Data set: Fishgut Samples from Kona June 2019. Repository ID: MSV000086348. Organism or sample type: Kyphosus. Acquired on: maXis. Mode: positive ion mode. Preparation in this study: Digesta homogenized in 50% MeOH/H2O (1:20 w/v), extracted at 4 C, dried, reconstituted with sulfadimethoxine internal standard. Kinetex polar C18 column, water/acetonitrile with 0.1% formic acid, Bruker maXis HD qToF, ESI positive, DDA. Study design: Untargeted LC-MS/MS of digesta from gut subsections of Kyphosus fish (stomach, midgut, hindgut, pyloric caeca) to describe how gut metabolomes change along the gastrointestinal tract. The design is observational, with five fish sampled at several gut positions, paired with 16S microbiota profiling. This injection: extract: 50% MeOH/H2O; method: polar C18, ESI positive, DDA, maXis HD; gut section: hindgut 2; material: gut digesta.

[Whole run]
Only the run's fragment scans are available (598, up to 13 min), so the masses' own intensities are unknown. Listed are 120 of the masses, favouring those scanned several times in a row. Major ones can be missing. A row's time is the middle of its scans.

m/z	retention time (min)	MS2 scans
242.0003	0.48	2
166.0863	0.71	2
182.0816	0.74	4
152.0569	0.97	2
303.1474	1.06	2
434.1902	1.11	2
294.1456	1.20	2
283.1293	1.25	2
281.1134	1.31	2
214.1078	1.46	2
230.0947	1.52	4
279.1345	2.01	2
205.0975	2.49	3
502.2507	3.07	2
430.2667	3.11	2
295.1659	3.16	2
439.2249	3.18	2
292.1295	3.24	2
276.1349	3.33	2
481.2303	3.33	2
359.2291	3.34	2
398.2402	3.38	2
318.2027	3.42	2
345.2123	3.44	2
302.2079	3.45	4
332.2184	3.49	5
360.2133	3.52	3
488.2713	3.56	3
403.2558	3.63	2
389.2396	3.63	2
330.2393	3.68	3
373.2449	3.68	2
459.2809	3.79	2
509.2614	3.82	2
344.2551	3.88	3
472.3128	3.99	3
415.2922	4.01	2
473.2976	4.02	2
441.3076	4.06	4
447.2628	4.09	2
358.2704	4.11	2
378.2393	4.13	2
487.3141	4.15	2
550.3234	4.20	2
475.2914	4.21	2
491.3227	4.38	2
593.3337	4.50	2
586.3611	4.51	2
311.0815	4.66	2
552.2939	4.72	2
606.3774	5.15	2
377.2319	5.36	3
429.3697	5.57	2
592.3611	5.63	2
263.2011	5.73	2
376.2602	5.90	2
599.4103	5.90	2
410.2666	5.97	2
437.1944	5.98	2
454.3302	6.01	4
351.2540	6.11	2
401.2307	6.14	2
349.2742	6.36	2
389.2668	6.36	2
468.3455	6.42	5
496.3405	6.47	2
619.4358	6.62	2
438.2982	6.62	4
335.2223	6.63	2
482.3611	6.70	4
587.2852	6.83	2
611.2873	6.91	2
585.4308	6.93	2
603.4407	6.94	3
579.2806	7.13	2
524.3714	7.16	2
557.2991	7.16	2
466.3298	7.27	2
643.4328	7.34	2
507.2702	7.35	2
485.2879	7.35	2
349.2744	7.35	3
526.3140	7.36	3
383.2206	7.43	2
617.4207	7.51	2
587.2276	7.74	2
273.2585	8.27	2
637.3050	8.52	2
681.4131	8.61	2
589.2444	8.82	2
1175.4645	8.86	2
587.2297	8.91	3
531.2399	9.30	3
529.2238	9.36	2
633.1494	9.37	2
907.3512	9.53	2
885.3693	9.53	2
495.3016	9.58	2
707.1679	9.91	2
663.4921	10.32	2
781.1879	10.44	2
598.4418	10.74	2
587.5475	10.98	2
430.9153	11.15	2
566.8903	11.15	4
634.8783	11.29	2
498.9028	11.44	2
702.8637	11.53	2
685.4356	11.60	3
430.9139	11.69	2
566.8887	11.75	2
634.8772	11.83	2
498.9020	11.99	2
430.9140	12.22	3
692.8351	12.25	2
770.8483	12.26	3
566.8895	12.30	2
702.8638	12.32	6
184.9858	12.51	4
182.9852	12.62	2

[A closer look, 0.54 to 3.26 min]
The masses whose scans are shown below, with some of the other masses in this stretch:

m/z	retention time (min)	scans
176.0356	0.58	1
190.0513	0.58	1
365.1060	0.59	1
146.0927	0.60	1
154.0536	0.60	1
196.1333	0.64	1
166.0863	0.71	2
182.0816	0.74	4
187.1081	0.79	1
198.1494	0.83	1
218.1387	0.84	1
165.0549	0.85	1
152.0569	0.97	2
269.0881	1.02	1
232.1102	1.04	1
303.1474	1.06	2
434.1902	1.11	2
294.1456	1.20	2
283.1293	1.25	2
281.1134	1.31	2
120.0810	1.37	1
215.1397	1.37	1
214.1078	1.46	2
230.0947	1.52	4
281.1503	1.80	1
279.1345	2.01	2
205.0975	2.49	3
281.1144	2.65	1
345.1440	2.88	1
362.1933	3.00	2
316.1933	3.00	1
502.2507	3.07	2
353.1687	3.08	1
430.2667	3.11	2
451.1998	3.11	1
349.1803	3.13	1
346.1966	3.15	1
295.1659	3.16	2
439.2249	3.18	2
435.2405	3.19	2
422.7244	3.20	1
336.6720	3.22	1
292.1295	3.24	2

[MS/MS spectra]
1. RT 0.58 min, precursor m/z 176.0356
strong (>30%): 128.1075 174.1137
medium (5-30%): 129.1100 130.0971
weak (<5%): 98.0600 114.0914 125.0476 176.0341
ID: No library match. No formula scored well.

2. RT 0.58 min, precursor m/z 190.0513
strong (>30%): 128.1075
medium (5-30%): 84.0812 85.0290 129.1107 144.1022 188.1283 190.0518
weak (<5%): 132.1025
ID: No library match. No formula scored well.

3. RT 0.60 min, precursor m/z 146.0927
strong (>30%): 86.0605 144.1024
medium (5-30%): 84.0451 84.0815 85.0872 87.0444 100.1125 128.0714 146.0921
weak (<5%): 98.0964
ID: C5H12N3O2+; most likely C5H11N3O2 as [M+H]+. No structure assigned. Much of the strong signal is not assigned to this ion.

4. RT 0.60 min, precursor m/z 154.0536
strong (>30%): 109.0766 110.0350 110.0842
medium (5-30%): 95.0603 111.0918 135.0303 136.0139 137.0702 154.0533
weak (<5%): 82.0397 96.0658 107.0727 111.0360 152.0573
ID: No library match. No formula scored well.

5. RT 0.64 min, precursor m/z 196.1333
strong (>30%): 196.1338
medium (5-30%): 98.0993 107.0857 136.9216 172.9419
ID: Ion formula C11H18NO2+; adduct and structure open.

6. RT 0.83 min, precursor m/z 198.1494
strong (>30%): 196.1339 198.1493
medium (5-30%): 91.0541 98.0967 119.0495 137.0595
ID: Ion formula C11H20NO2+; adduct and structure open.

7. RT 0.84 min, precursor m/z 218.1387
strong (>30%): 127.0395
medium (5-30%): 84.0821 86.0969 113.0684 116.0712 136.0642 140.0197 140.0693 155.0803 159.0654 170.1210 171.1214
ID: Tentative composition C10H20NO4+. Much of the strong signal is not assigned to this ion.

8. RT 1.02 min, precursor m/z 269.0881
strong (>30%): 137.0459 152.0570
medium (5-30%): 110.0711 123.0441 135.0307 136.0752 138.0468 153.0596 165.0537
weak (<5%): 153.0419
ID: Tentatively Inosine, O=c1nc[nH]c2c1ncn2C1OC(CO)C(O)C1O (C10H12N4O5, [M+H]+). Estimated probability 0.51.
Fragment ions: 153.0419 C5H5N4O2+; 137.0459 C5H5N4O+; 136.0752 C8H10NO+; 135.0307 C5H3N4O+; 123.0441 C7H7O2+; 110.0711 C5H8N3+
Ranked candidates for C10H12N4O5 [M+H]+: 0.51 Inosine, O=c1nc[nH]c2c1ncn2C1OC(CO)C(O)C1O; 0.15 Allopurinol riboside, OCC1OC(n2ncc3c(O)ncnc32)C(O)C1O; 0.34 something else

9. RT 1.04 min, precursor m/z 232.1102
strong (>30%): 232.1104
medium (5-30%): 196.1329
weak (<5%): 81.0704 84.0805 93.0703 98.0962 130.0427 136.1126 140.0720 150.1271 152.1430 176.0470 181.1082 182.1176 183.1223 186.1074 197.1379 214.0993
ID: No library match. Candidate ion formulas, none certain: C11H19ClNO2+ 0.17. Losses from the precursor: HCl to 196.1329, C4H8 to 176.0470, HPO3 to 152.1430. By mass alone: 152.1430 C10H18N+, 136.1126 C9H14N+, 98.0962 C6H12N+, 93.0703 C7H9+, 84.0805 C5H10N+, 81.0704 C6H9+.

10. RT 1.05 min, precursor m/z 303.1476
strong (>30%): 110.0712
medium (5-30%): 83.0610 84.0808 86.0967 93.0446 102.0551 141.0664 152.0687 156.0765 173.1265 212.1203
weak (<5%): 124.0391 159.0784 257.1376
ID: Tentatively Histidinyl-Phenylalanine, NC(Cc1cnc[nH]1)C(=O)NC(Cc1ccccc1)C(=O)O or a related isomer (C15H18N4O3, [M+H]+). Estimated probability 0.51.
Fragment ions: 156.0765 C6H10N3O2+; 141.0664 C6H9N2O2+; 124.0391 C6H6NO2+; 110.0712 C5H8N3+; 102.0551 C4H8NO2+; 93.0446 C5H5N2+; 86.0967 C5H12N+; 84.0808 C5H10N+; 83.0610 C4H7N2+
Ranked candidates for C15H18N4O3 [M+H]+: 0.34 Histidinyl-Phenylalanine, NC(Cc1cnc[nH]1)C(=O)NC(Cc1ccccc1)C(=O)O; 0.05 Phe-his, NC(Cc1ccccc1)C(=O)NC(Cc1cnc[nH]1)C(=O)O; 0.61 something else

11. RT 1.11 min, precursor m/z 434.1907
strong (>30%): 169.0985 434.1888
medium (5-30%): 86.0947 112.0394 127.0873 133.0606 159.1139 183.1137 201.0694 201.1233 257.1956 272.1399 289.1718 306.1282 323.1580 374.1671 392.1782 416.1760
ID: C17H32N5O4S2+; most likely C17H31N5O4S2 as [M+H]+. No structure assigned. This scan alone may not settle the call. Estimated probability 0.73.
Fragment ions: 434.1888 C17H32N5O4S2+ (precursor); 392.1782 C15H30N5O3S2+ loss of C2H2O; 374.1671 C15H28N5O2S2+ loss of C2H4O2; 323.1580 C12H27N4O2S2+; 306.1282 C15H20N3O2S+; 201.1233 C9H17N2O3+; 183.1137 C9H15N2O2+; 159.1139 C7H15N2O2+; 133.0606 C4H9N2O3+; 127.0873 C6H11N2O+; 112.0394 C5H6NO2+

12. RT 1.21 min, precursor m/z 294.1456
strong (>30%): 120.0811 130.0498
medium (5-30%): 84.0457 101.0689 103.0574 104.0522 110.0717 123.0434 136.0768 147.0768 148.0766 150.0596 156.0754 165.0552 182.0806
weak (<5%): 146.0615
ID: [M+H]+ of C14H19N3O4; probably Phe-Gln, NC(=O)CCC(NC(=O)C(N)Cc1ccccc1)C(=O)O or a near isomer. Estimated probability 0.81. Likely class: Carboxylic acids and derivatives.
Fragment ions: 182.0806 C9H12NO3+; 165.0552 C9H9O3+; 148.0766 C9H10NO+; 147.0768 C5H11N2O3+; 136.0768 C8H10NO+; 130.0498 C5H8NO3+; 123.0434 C7H7O2+; 120.0811 C8H10N+; 110.0717 C5H8N3+

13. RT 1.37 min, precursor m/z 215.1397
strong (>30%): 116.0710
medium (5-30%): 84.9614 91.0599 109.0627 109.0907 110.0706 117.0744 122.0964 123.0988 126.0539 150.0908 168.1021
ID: Tentative composition C10H19N2O3+. Estimated probability 0.78.
Fragment ions: 168.1021 C9H14NO2+ loss of CH5NO; 150.0908 C9H12NO+; 122.0964 C8H12N+ loss of C2H7NO3; 116.0710 C5H10NO2+ loss of C5H9NO

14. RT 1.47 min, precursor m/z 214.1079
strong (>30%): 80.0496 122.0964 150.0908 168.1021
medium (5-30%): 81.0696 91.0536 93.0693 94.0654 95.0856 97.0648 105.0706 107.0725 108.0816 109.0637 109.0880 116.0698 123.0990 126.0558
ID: Tentatively kainic acid, C=C(C)C1CNC(C(=O)O)C1CC(=O)O (C10H15NO4, [M+H]+). Estimated probability 0.52. Likely class: Carboxylic acids and derivatives.
Fragment ions: 168.1021 C9H14NO2+ loss of CH2O2; 150.0908 C9H12NO+ loss of CH2O2 + H2O; 126.0558 C6H8NO2+ loss of C4H8O2; 122.0964 C8H12N+ loss of C2H4O4; 108.0816 C7H10N+; 107.0725 C7H9N+•; 105.0706 C8H9+; 97.0648 C6H9O+; 95.0856 C7H11+; 94.0654 C6H8N+; 93.0693 C7H9+; 91.0536 C7H7+; 81.0696 C6H9+; 80.0496 C5H6N+
Ranked candidates for C10H15NO4 [M+H]+: 0.52 kainic acid, C=C(C)C1CNC(C(=O)O)C1CC(=O)O; 0.16 CC1(C)OC(=O)CC2C(C(=O)O)NCC21; 0.07 C=C(C)C1CNC(CC(=O)O)(C(=O)O)C1; 0.25 something else

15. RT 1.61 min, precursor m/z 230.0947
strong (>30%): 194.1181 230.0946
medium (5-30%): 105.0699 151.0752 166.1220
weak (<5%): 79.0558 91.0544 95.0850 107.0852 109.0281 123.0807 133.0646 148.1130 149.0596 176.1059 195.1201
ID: Tentative composition C11H17ClNO2+. Estimated probability 0.59.
Fragment ions: 230.0946 C11H17ClNO2+ (precursor); 194.1181 C11H16NO2+ loss of HCl; 166.1220 C10H16NO+ loss of CHClO; 151.0752 C9H11O2+ loss of C2H6ClN; 148.1130 C10H14N+ loss of CH3ClO2; 133.0646 C9H9O+; 123.0807 C8H11O+; 109.0281 C6H5O2+; 107.0852 C8H11+; 105.0699 C8H9+; 95.0850 C7H11+; 91.0544 C7H7+

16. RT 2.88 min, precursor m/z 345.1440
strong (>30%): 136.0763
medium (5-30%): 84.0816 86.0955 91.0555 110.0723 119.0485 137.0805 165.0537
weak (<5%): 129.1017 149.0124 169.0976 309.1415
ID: Tentatively Tyr-Tyr, NC(Cc1ccc(O)cc1)C(=O)NC(Cc1ccc(O)cc1)C(=O)O or a related isomer (C18H20N2O5, [M+H]+). Estimated probability 0.67. Likely class: Carboxylic acids and derivatives.
Fragment ions: 169.0976 C8H13N2O2+; 136.0763 C8H10NO+; 129.1017 C6H13N2O+; 119.0485 C8H7O+; 84.0816 C5H10N+

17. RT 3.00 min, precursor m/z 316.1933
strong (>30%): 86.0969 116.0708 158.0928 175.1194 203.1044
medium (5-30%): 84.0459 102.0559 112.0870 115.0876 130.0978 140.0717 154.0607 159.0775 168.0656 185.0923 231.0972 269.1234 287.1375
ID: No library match. No formula scored well. By mass alone: 140.0717 C7H10NO2+, 116.0708 C5H10NO2+, 115.0876 C5H11N2O+, 112.0870 C5H10N3+, 102.0559 C4H8NO2+, 86.0969 C5H12N+.

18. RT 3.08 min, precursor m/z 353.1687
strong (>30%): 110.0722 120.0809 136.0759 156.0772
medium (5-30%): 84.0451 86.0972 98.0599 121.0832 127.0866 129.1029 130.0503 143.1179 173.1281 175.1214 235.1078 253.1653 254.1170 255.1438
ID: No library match. No formula scored well. By mass alone: 130.0503 C5H8NO3+, 129.1029 C6H13N2O+, 120.0809 C8H10N+, 86.0972 C5H12N+, 84.0451 C4H6NO+.

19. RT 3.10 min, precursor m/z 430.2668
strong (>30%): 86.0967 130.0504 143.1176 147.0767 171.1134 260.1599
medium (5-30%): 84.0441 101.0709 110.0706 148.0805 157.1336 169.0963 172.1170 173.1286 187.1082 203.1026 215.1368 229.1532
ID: C19H36N5O6+; most likely C19H35N5O6 as [M+H]+. No structure assigned. Estimated probability 0.87.
Fragment ions: 260.1599 C11H22N3O4+; 203.1026 C8H15N2O4+; 187.1082 C8H15N2O3+; 173.1286 C8H17N2O2+; 171.1134 C8H15N2O2+; 157.1336 C8H17N2O+; 147.0767 C5H11N2O3+; 143.1176 C7H15N2O+; 130.0504 C5H8NO3+; 110.0706 C5H8N3+; 101.0709 C4H9N2O+; 86.0967 C5H12N+; 84.0441 C4H6NO+

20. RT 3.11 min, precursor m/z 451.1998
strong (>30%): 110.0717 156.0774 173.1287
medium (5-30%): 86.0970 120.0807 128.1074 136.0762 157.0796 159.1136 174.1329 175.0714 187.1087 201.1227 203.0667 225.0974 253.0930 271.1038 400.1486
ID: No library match. No formula scored well. By mass alone: 136.0762 C8H10NO+, 128.1074 C7H14NO+, 120.0807 C8H10N+, 86.0970 C5H12N+.

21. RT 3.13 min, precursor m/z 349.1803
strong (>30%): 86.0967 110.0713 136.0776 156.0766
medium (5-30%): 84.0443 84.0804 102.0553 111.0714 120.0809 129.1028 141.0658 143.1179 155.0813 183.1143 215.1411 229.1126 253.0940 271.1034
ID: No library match. No formula scored well. By mass alone: 141.0658 C6H9N2O2+, 129.1028 C6H13N2O+, 120.0809 C8H10N+, 110.0713 C5H8N3+, 102.0553 C4H8NO2+, 86.0967 C5H12N+, 84.0804 C5H10N+, 84.0443 C4H6NO+.

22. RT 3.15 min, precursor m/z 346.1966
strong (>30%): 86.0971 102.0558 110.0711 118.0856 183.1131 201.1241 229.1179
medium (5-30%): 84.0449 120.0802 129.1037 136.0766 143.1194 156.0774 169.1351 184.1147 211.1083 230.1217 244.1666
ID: Tentatively Glu-Val-Val, CC(C)C(NC(=O)C(NC(=O)C(N)CCC(=O)O)C(C)C)C(=O)O or a related isomer (C15H27N3O6, [M+H]+). Estimated probability 0.51.
Fragment ions: 244.1666 C11H22N3O3+; 229.1179 C10H17N2O4+; 211.1083 C10H15N2O3+; 201.1241 C9H17N2O3+; 183.1131 C9H15N2O2+; 156.0774 C6H10N3O2+; 136.0766 C8H10NO+; 120.0802 C8H10N+; 118.0856 C5H12NO2+; 110.0711 C5H8N3+; 102.0558 C4H8NO2+; 86.0971 C5H12N+; 84.0449 C4H6NO+
Ranked candidates for C15H27N3O6 [M+H]+: 0.37 Glu-Val-Val, CC(C)C(NC(=O)C(NC(=O)C(N)CCC(=O)O)C(C)C)C(=O)O; 0.63 something else

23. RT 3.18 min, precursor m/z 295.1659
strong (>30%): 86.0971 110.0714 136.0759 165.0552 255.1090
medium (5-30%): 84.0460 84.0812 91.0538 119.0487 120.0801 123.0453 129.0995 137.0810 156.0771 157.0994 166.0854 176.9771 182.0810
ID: Tentatively H-Leu-Tyr-OH, CC(C)CC(N)C(=O)NC(Cc1ccc(O)cc1)C(=O)O or a related isomer (C15H22N2O4, [M+H]+). Estimated probability 0.55. Likely class: Carboxylic acids and derivatives.
Fragment ions: 182.0810 C9H12NO3+; 165.0552 C9H9O3+; 136.0759 C8H10NO+; 120.0801 C8H10N+; 119.0487 C8H7O+; 91.0538 C7H7+; 86.0971 C5H12N+; 84.0812 C5H10N+

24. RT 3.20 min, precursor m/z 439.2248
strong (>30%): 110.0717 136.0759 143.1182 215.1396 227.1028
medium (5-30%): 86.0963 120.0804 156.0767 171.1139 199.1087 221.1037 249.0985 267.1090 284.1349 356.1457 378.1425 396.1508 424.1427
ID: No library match. No formula scored well. By mass alone: 156.0767 C6H10N3O2+, 143.1182 C7H15N2O+, 120.0804 C8H10N+, 86.0963 C5H12N+.

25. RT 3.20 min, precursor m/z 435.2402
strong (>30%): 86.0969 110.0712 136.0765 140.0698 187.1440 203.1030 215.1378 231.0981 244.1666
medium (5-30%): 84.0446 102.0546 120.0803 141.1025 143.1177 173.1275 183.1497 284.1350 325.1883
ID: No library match. No formula scored well. By mass alone: 141.1025 C7H13N2O+, 136.0765 C8H10NO+, 120.0803 C8H10N+, 110.0712 C5H8N3+, 102.0546 C4H8NO2+, 86.0969 C5H12N+, 84.0446 C4H6NO+.

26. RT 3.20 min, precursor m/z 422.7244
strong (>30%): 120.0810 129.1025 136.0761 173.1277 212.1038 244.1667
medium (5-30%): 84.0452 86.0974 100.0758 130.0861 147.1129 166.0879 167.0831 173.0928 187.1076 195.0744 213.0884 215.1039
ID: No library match. No formula scored well. By mass alone: 147.1129 C6H15N2O2+, 136.0761 C8H10NO+, 129.1025 C6H13N2O+, 120.0810 C8H10N+, 86.0974 C5H12N+, 84.0452 C4H6NO+.

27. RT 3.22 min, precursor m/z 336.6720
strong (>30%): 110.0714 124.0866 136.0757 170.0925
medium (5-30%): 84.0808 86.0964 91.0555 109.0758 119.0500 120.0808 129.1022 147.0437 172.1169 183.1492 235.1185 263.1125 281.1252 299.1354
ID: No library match. No formula scored well. By mass alone: 124.0866 C6H10N3+, 120.0808 C8H10N+, 110.0714 C5H8N3+, 109.0758 C6H9N2+, 86.0964 C5H12N+, 84.0808 C5H10N+.

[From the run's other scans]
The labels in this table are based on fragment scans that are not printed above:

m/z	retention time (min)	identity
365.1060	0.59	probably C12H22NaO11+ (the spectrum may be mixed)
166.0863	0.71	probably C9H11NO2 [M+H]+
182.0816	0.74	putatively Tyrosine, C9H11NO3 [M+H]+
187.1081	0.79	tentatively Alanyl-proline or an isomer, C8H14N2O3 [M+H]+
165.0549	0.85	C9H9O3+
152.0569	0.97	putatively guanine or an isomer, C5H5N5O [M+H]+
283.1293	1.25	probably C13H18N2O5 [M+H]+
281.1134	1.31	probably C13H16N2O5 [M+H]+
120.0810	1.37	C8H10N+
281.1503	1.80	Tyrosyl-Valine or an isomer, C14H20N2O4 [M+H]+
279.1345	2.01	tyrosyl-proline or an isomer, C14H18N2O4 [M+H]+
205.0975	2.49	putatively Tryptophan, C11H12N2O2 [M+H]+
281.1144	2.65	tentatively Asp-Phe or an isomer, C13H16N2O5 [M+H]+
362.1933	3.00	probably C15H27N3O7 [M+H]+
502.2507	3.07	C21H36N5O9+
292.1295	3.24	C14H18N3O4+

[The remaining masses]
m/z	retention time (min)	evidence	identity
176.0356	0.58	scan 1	unlabelled
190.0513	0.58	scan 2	unlabelled
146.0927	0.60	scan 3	probably C5H11N3O2 [M+H]+ (the spectrum may be mixed)
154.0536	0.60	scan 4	unlabelled
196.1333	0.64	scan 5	probably C11H18NO2+
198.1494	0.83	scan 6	probably C11H20NO2+
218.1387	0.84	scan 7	tentatively C10H20NO4+ (the spectrum may be mixed)
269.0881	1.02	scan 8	tentatively Inosine, C10H12N4O5 [M+H]+
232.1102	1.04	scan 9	unlabelled
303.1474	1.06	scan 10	tentatively Histidinyl-Phenylalanine or an isomer, C15H18N4O3 [M+H]+
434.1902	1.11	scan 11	probably C17H31N5O4S2 [M+H]+
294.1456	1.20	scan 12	likely Phe-Gln or an isomer, C14H19N3O4 [M+H]+
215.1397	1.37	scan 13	tentatively C10H19N2O3+
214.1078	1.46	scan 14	tentatively kainic acid, C10H15NO4 [M+H]+
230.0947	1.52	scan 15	tentatively C11H17ClNO2+
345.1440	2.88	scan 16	tentatively Tyr-Tyr or an isomer, C18H20N2O5 [M+H]+
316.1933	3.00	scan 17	unlabelled
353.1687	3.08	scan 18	unlabelled
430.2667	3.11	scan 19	probably C19H35N5O6 [M+H]+
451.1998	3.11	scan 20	unlabelled
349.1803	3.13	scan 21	unlabelled
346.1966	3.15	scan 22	tentatively Glu-Val-Val or an isomer, C15H27N3O6 [M+H]+
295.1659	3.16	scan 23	tentatively H-Leu-Tyr-OH or an isomer, C15H22N2O4 [M+H]+
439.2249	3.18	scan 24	unlabelled
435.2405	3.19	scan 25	unlabelled
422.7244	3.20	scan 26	unlabelled
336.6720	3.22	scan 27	unlabelled